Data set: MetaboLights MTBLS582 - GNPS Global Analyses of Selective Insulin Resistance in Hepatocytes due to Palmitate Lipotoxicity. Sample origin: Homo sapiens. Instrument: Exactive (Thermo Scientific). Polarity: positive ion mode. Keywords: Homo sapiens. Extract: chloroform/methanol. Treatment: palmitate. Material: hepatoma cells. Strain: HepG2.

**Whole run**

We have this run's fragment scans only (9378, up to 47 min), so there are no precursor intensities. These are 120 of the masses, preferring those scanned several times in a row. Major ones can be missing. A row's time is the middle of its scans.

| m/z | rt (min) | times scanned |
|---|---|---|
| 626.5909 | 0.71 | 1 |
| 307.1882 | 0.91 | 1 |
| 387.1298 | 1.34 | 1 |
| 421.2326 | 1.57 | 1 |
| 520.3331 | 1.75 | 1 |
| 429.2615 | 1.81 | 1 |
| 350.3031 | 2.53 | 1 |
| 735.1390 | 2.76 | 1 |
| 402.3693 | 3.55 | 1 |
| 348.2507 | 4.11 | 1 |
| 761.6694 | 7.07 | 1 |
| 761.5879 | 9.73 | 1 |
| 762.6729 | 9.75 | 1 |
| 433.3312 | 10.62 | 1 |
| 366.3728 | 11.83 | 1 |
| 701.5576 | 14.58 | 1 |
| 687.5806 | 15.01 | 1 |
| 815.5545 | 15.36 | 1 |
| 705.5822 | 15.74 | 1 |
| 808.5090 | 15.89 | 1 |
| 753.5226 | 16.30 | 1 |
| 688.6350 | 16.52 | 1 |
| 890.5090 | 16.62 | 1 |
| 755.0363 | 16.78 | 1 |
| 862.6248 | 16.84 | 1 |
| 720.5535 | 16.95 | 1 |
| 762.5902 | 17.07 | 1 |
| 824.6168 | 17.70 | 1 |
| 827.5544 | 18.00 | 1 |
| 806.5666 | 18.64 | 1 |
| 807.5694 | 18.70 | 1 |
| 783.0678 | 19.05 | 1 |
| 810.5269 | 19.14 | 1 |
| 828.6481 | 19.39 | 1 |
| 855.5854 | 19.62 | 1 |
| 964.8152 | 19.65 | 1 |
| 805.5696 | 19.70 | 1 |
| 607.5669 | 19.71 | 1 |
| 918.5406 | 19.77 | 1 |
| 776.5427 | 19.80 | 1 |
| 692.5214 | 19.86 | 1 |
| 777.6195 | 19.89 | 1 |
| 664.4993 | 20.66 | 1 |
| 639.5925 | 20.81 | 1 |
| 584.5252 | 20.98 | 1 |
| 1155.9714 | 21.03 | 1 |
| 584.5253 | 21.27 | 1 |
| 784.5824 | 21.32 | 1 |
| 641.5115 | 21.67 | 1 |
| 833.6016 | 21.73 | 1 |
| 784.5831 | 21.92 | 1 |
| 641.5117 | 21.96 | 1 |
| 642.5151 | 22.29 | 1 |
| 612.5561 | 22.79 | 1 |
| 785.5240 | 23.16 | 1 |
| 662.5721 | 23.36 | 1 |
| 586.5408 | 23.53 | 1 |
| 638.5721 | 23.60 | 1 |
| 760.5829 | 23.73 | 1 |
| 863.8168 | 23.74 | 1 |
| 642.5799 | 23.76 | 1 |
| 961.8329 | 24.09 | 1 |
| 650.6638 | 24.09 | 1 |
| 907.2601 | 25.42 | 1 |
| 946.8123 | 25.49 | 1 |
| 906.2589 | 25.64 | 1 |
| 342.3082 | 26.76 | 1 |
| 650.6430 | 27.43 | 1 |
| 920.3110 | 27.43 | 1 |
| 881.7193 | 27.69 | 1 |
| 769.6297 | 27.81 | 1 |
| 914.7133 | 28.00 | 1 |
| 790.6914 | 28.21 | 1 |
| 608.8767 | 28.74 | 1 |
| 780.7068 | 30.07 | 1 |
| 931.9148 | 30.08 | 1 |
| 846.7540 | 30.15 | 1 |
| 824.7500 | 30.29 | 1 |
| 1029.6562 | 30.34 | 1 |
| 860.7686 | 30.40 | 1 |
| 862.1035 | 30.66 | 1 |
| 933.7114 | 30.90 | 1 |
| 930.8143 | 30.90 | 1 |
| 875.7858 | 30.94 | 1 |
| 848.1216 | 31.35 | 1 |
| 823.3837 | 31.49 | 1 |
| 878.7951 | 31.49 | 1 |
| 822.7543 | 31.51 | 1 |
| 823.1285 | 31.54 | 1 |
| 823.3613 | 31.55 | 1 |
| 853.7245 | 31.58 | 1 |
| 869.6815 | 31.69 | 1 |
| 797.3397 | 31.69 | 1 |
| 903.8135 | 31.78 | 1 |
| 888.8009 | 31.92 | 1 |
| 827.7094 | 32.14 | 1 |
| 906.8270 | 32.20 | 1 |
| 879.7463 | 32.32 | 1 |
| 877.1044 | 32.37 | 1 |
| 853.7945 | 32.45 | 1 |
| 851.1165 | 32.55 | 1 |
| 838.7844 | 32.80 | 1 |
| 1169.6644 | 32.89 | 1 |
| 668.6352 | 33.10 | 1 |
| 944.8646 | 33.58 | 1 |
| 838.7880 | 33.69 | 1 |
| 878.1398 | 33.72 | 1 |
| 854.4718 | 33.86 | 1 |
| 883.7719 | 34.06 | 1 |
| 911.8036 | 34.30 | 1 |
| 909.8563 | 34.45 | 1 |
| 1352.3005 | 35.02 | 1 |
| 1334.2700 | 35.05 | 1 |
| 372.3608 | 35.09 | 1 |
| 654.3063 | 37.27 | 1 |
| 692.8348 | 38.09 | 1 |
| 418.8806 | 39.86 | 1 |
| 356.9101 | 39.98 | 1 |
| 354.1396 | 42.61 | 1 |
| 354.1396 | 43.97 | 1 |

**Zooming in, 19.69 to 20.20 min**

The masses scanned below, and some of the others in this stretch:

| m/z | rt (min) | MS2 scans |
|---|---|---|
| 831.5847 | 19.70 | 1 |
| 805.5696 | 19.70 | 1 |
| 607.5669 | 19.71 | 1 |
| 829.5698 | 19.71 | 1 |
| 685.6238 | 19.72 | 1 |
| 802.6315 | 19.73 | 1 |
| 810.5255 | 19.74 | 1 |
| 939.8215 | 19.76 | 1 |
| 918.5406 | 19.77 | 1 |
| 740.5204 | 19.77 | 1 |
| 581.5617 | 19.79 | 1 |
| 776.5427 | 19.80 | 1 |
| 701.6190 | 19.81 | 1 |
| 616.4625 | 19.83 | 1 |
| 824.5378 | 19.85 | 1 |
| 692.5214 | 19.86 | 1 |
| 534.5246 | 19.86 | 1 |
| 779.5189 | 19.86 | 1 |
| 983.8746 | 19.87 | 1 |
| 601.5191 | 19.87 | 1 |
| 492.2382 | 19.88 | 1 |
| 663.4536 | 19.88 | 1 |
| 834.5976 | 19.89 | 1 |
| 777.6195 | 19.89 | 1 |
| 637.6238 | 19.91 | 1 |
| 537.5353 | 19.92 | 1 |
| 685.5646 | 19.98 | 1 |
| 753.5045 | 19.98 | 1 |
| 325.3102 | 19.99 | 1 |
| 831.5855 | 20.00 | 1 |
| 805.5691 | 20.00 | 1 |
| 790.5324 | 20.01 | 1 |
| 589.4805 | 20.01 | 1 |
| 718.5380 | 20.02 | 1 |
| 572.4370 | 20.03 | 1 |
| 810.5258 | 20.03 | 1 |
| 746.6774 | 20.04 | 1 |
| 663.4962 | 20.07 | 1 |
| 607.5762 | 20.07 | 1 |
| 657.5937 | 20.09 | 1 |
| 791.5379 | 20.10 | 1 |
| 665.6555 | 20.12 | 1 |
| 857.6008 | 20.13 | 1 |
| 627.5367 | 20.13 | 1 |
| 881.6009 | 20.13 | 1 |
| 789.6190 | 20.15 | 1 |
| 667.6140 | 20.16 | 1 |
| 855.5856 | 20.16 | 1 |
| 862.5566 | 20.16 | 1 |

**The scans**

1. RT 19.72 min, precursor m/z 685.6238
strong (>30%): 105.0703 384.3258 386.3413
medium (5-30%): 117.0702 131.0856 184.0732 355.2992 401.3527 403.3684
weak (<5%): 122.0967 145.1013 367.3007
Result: Best ion formula, uncertain: C44H81N2O3+.

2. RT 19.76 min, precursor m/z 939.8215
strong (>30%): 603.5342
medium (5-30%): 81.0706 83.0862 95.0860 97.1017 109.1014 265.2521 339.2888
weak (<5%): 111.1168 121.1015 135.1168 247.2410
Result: By mass alone: 109.1014 C8H13+, 97.1017 C7H13+, 95.0860 C7H11+, 83.0862 C6H11+, 81.0706 C6H9+.

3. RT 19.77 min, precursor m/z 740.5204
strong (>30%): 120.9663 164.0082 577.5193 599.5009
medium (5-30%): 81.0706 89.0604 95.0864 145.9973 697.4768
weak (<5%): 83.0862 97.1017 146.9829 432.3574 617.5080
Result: Ion C39H76NNaO8P+, likely [M+Na]+ of C39H76NO8P; structure open.

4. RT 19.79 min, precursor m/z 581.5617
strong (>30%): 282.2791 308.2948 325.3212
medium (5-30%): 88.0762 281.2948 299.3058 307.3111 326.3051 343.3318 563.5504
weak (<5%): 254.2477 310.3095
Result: Ion formula C36H73N2O3+; adduct and structure open.

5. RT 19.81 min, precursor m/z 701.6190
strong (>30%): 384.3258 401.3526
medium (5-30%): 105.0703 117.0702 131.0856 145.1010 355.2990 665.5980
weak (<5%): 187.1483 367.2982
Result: Best ion formula, uncertain: C44H81N2O4+. Confidence 0.67.
Chance of each structure for C44H80N2O4 [M+H]+: CCCCCCC(O)CCCCCCCCCCC(=O)NCc1cccc(CNC(=O)CCCCCCCCCCC(O)CCCCCC)c1 0.42; something else 0.58
Peak assignments: 105.0703 C8H9+; 117.0702 C9H9+; 131.0856 C10H11+; 145.1010 C11H13+; 367.2982 C21H39N2O3+

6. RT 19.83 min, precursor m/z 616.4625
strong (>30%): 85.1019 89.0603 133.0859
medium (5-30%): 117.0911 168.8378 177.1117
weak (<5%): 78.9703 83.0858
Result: Tentatively CCCCCCCCCCOCCOCCOCCOCCOCCOCCOCCOCCOCCOCCO or a related isomer (C30H62O11, [M+NH4]+). Confidence 0.52. Class: Organooxygen compounds.
Chance of each structure for C30H62O11 [M+NH4]+: CCCCCCCCCCOCCOCCOCCOCCOCCOCCOCCOCCOCCOCCO 0.37; something else 0.63
Peak assignments: 83.0858 C6H11+; 85.1019 C6H13+; 89.0603 C4H9O2+; 117.0911 C6H13O2+; 133.0859 C6H13O3+

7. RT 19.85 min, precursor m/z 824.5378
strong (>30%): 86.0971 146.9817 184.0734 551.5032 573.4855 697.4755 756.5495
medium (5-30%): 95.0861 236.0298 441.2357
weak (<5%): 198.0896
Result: By mass alone: 95.0861 C7H11+, 86.0971 C5H12N+.

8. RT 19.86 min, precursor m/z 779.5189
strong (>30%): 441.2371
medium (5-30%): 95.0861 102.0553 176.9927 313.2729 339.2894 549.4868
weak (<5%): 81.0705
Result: By mass alone: 102.0553 C4H8NO2+, 95.0861 C7H11+.

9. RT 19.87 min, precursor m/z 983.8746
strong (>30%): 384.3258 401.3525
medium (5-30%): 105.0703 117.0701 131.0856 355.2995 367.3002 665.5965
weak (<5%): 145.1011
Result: By mass alone: 131.0856 C10H11+, 117.0701 C9H9+, 105.0703 C8H9+.

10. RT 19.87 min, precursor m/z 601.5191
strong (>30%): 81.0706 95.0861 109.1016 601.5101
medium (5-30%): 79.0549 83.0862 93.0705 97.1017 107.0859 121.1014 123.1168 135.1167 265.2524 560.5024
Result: Tentative formulas, best first: C39H69O4+, score 0.86. Top candidate: [M+H]+ of C39H68O4. Under C39H69O4+: assigned ions: 135.1167 C10H15+, 123.1168 C9H15+, 121.1014 C9H13+, 109.1016 C8H13+, 107.0859 C8H11+, 97.1017 C7H13+, 95.0861 C7H11+, 93.0705 C7H9+, 83.0862 C6H11+, 81.0706 C6H9+, 79.0549 C6H7+.

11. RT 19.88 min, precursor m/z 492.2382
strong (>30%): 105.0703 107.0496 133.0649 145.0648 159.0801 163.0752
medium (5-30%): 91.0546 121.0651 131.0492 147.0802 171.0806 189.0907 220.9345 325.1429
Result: Ion C29H34NO6+, likely [M+NH4]+ of C29H30O6; structure open. Confidence 0.99. Class: Benzene and substituted derivatives.
Chance of each structure for C29H30O6 [M+NH4]+: c1ccc(OCC2CO2)c(Cc2cccc(Cc3ccccc3OCC3CO3)c2OCC2CO2)c1 0.09; CC(c1ccc(OCC2CO2)cc1)(c1ccc(OCC2CO2)cc1)c1ccc(OCC2CO2)cc1 0.06; c1cc(OCC2CO2)ccc1Cc1ccc(Cc2ccc(OCC3CO3)cc2)c(OCC2CO2)c1 0.04; something else 0.81
Peak assignments: 91.0546 C7H7+; 105.0703 C8H9+; 107.0496 C7H7O+; 121.0651 C8H9O+; 131.0492 C9H7O+; 133.0649 C9H9O+; 145.0648 C10H9O+; 147.0802 C10H11O+; 159.0801 C11H11O+; 163.0752 C10H11O2+; 171.0806 C12H11O+

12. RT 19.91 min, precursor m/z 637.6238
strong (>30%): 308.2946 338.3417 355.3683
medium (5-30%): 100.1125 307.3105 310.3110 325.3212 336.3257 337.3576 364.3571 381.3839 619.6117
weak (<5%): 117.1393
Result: Ion C40H81N2O3+, likely [M+H]+ of C40H80N2O3; structure open.

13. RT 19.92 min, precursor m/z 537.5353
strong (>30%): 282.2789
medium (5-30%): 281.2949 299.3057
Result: Ion formula C34H69N2O2+; adduct and structure open.

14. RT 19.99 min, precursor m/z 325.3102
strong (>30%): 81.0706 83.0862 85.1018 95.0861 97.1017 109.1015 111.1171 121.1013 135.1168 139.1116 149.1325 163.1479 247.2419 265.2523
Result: By mass alone: 121.1013 C9H13+, 111.1171 C8H15+, 109.1015 C8H13+, 97.1017 C7H13+, 95.0861 C7H11+, 85.1018 C6H13+, 83.0862 C6H11+, 81.0706 C6H9+.

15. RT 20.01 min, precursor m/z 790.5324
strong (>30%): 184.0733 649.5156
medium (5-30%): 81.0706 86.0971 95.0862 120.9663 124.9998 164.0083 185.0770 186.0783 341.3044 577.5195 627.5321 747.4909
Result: Best ion formula, uncertain: C43H78NNaO8P+. Confidence 0.30.
Peak assignments: 81.0706 C6H9+; 86.0971 C5H12N+; 95.0862 C7H11+; 164.0083 C2H8NNaO4P+

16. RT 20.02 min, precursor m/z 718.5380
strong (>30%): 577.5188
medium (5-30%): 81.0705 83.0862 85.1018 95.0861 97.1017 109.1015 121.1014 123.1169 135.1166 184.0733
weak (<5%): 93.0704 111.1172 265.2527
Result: Ion formula C39H77NO8P+; adduct and structure open.

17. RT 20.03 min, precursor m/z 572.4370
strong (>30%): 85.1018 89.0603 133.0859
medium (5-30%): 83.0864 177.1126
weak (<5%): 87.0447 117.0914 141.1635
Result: Tentatively CCCCCCCCCCOCCOCCOCCOCCOCCOCCOCCOCCOCCO or a related isomer (C28H58O10, [M+NH4]+). Confidence 0.52.
Chance of each structure for C28H58O10 [M+NH4]+: CCCCCCCCCCOCCOCCOCCOCCOCCOCCOCCOCCOCCO 0.32; CC(C)CCCCCCCOCCOCCOCCOCCOCCOCCOCCOCCOCCO 0.04; something else 0.64
Peak assignments: 83.0864 C6H11+; 85.1018 C6H13+; 89.0603 C4H9O2+; 117.0914 C6H13O2+; 133.0859 C6H13O3+; 141.1635 C10H21+; 177.1126 C8H17O4+

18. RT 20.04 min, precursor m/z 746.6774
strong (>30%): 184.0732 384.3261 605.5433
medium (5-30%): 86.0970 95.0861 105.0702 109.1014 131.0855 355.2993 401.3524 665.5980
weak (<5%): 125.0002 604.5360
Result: By mass alone: 131.0855 C10H11+, 109.1014 C8H13+, 105.0702 C8H9+, 95.0861 C7H11+, 86.0970 C5H12N+.

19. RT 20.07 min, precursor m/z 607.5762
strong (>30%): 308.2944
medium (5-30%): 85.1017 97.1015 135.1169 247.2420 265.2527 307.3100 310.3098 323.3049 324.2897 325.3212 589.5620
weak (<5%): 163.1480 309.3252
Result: Ion C38H75N2O3+, likely [M+H]+ of C38H74N2O3; structure open.

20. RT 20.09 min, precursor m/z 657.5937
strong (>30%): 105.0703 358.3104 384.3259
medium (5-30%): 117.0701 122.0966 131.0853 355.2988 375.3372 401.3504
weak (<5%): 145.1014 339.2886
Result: Best ion formula, uncertain: C42H77N2O3+.

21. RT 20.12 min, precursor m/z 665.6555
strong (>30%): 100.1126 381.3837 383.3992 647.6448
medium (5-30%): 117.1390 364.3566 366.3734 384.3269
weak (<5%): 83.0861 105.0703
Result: Ion C42H85N2O3+, likely [M+H]+ of C42H84N2O3; structure open.

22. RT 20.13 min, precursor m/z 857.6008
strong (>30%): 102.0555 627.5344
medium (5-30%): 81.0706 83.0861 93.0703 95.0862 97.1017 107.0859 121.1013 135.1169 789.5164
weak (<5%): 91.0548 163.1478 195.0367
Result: By mass alone: 135.1169 C10H15+, 121.1013 C9H13+, 107.0859 C8H11+, 102.0555 C4H8NO2+, 97.1017 C7H13+, 95.0862 C7H11+, 93.0703 C7H9+, 83.0861 C6H11+, 81.0706 C6H9+.

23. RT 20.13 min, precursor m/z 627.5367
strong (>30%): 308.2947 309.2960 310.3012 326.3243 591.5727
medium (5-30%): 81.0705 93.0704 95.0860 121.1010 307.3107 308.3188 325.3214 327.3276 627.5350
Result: By mass alone: 95.0860 C7H11+, 93.0704 C7H9+, 81.0705 C6H9+.

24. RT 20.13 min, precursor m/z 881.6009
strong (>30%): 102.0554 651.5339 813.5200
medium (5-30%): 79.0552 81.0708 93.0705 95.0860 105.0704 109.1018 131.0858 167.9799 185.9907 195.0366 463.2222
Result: By mass alone: 131.0858 C10H11+, 109.1018 C8H13+, 105.0704 C8H9+, 102.0554 C4H8NO2+, 95.0860 C7H11+, 93.0705 C7H9+.

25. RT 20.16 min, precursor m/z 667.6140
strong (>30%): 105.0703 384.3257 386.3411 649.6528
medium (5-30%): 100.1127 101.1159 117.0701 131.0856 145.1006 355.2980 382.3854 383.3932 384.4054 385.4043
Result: By mass alone: 131.0856 C10H11+, 117.0701 C9H9+, 105.0703 C8H9+, 100.1127 C6H14N+.

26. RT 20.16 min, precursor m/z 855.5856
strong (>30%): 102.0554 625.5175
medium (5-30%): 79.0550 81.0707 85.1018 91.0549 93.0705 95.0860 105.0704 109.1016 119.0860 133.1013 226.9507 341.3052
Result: By mass alone: 133.1013 C10H13+, 119.0860 C9H11+, 109.1016 C8H13+, 105.0704 C8H9+, 102.0554 C4H8NO2+, 95.0860 C7H11+, 93.0705 C7H9+, 91.0549 C7H7+, 85.1018 C6H13+, 81.0707 C6H9+, 79.0550 C6H7+.

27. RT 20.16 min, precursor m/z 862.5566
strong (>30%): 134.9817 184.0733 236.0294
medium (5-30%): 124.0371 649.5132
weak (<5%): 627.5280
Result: Best ion formula, uncertain: C46H82NNaO10P+. Another ion of the same compound would help confirm this. Confidence 0.89.
Peak assignments: 124.0371 C4H7NNaO2+; 134.9817 CH5NaO4P+

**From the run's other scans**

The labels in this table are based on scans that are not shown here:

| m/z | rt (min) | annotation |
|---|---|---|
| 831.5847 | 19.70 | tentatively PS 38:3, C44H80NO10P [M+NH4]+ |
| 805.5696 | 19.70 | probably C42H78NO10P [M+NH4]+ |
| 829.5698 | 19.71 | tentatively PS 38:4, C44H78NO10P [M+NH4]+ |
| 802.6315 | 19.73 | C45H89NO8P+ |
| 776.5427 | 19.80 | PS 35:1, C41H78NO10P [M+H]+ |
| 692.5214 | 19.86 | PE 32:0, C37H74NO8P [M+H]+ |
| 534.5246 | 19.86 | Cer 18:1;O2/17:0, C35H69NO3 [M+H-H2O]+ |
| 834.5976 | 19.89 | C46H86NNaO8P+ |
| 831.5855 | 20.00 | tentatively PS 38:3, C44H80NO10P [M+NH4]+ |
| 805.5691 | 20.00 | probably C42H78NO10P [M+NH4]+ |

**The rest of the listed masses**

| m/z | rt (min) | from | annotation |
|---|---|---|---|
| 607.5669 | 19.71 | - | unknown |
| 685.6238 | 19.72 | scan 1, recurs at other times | tentatively C44H81N2O3+ (perhaps background, or a peak's tail) |
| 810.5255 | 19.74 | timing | probably [M+Na]+ of the molecule that gives 805.5696 (C42H78NO10P) |
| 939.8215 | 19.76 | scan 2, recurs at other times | unknown (perhaps background, or a peak's tail) |
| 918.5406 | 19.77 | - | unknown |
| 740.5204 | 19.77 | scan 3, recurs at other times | probably C39H76NO8P [M+Na]+ (perhaps background, or a peak's tail) |
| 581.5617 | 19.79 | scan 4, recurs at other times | probably C36H73N2O3+ (perhaps background, or a peak's tail) |
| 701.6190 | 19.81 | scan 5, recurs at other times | tentatively C44H81N2O4+ (perhaps background, or a peak's tail) |
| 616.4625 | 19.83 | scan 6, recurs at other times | tentatively CCCCCCCCCCOCCOCCOCCOCCOCCOCCOCCOCCOCCOCCO or an isomer, C30H62O11 [M+NH4]+, usually a lab contaminant (perhaps background, or a peak's tail) |
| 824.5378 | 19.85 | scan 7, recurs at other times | unknown (perhaps background, or a peak's tail) |
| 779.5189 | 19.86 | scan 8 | unknown |
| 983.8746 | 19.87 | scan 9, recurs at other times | unknown (perhaps background, or a peak's tail) |
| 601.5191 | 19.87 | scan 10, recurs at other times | unknown (perhaps background, or a peak's tail) |
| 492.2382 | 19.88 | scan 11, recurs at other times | probably C29H30O6 [M+NH4]+ (perhaps background, or a peak's tail) |
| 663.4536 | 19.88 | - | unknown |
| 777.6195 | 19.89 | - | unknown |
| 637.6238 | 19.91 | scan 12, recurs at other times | probably C40H80N2O3 [M+H]+ (perhaps background, or a peak's tail) |
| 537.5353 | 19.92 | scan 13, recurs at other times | probably C34H69N2O2+ (perhaps background, or a peak's tail) |
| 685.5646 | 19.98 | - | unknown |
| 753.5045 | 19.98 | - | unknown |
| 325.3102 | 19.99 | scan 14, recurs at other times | unknown (perhaps background, or a peak's tail) |
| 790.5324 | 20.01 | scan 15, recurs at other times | tentatively C43H78NNaO8P+ (perhaps background, or a peak's tail) |
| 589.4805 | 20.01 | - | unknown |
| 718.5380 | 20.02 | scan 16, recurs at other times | probably C39H77NO8P+ (perhaps background, or a peak's tail) |
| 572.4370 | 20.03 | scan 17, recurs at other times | tentatively CCCCCCCCCCOCCOCCOCCOCCOCCOCCOCCOCCOCCO or an isomer, C28H58O10 [M+NH4]+, usually a lab contaminant (perhaps background, or a peak's tail) |
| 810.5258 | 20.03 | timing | probably [M+Na]+ of the molecule that gives 805.5691 (C42H78NO10P) |
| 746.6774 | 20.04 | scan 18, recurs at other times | unknown (perhaps background, or a peak's tail) |
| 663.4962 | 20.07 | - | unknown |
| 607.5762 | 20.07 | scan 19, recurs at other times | probably C38H74N2O3 [M+H]+ (perhaps background, or a peak's tail) |
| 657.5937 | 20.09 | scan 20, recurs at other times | tentatively C42H77N2O3+ (perhaps background, or a peak's tail) |
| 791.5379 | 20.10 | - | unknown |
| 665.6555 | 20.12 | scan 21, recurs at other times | probably C42H84N2O3 [M+H]+ (perhaps background, or a peak's tail) |
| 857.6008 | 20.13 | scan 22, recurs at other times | unknown (perhaps background, or a peak's tail) |
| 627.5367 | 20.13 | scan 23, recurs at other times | unknown (perhaps background, or a peak's tail) |
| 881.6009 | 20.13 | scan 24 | unknown |
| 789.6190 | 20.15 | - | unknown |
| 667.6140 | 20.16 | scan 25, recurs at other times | unknown (perhaps background, or a peak's tail) |
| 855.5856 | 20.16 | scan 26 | unknown |
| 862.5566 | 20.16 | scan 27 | tentatively C46H82NNaO10P+ |

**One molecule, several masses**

- At 19.70 min, 2 masses probably come from one molecule, C42H78NO10P: 805.5696 [M+NH4]+ and 810.5255 [M+Na]+.
- At 20.00 min, 2 masses probably come from one molecule, C42H78NO10P: 805.5691 [M+NH4]+ and 810.5258 [M+Na]+.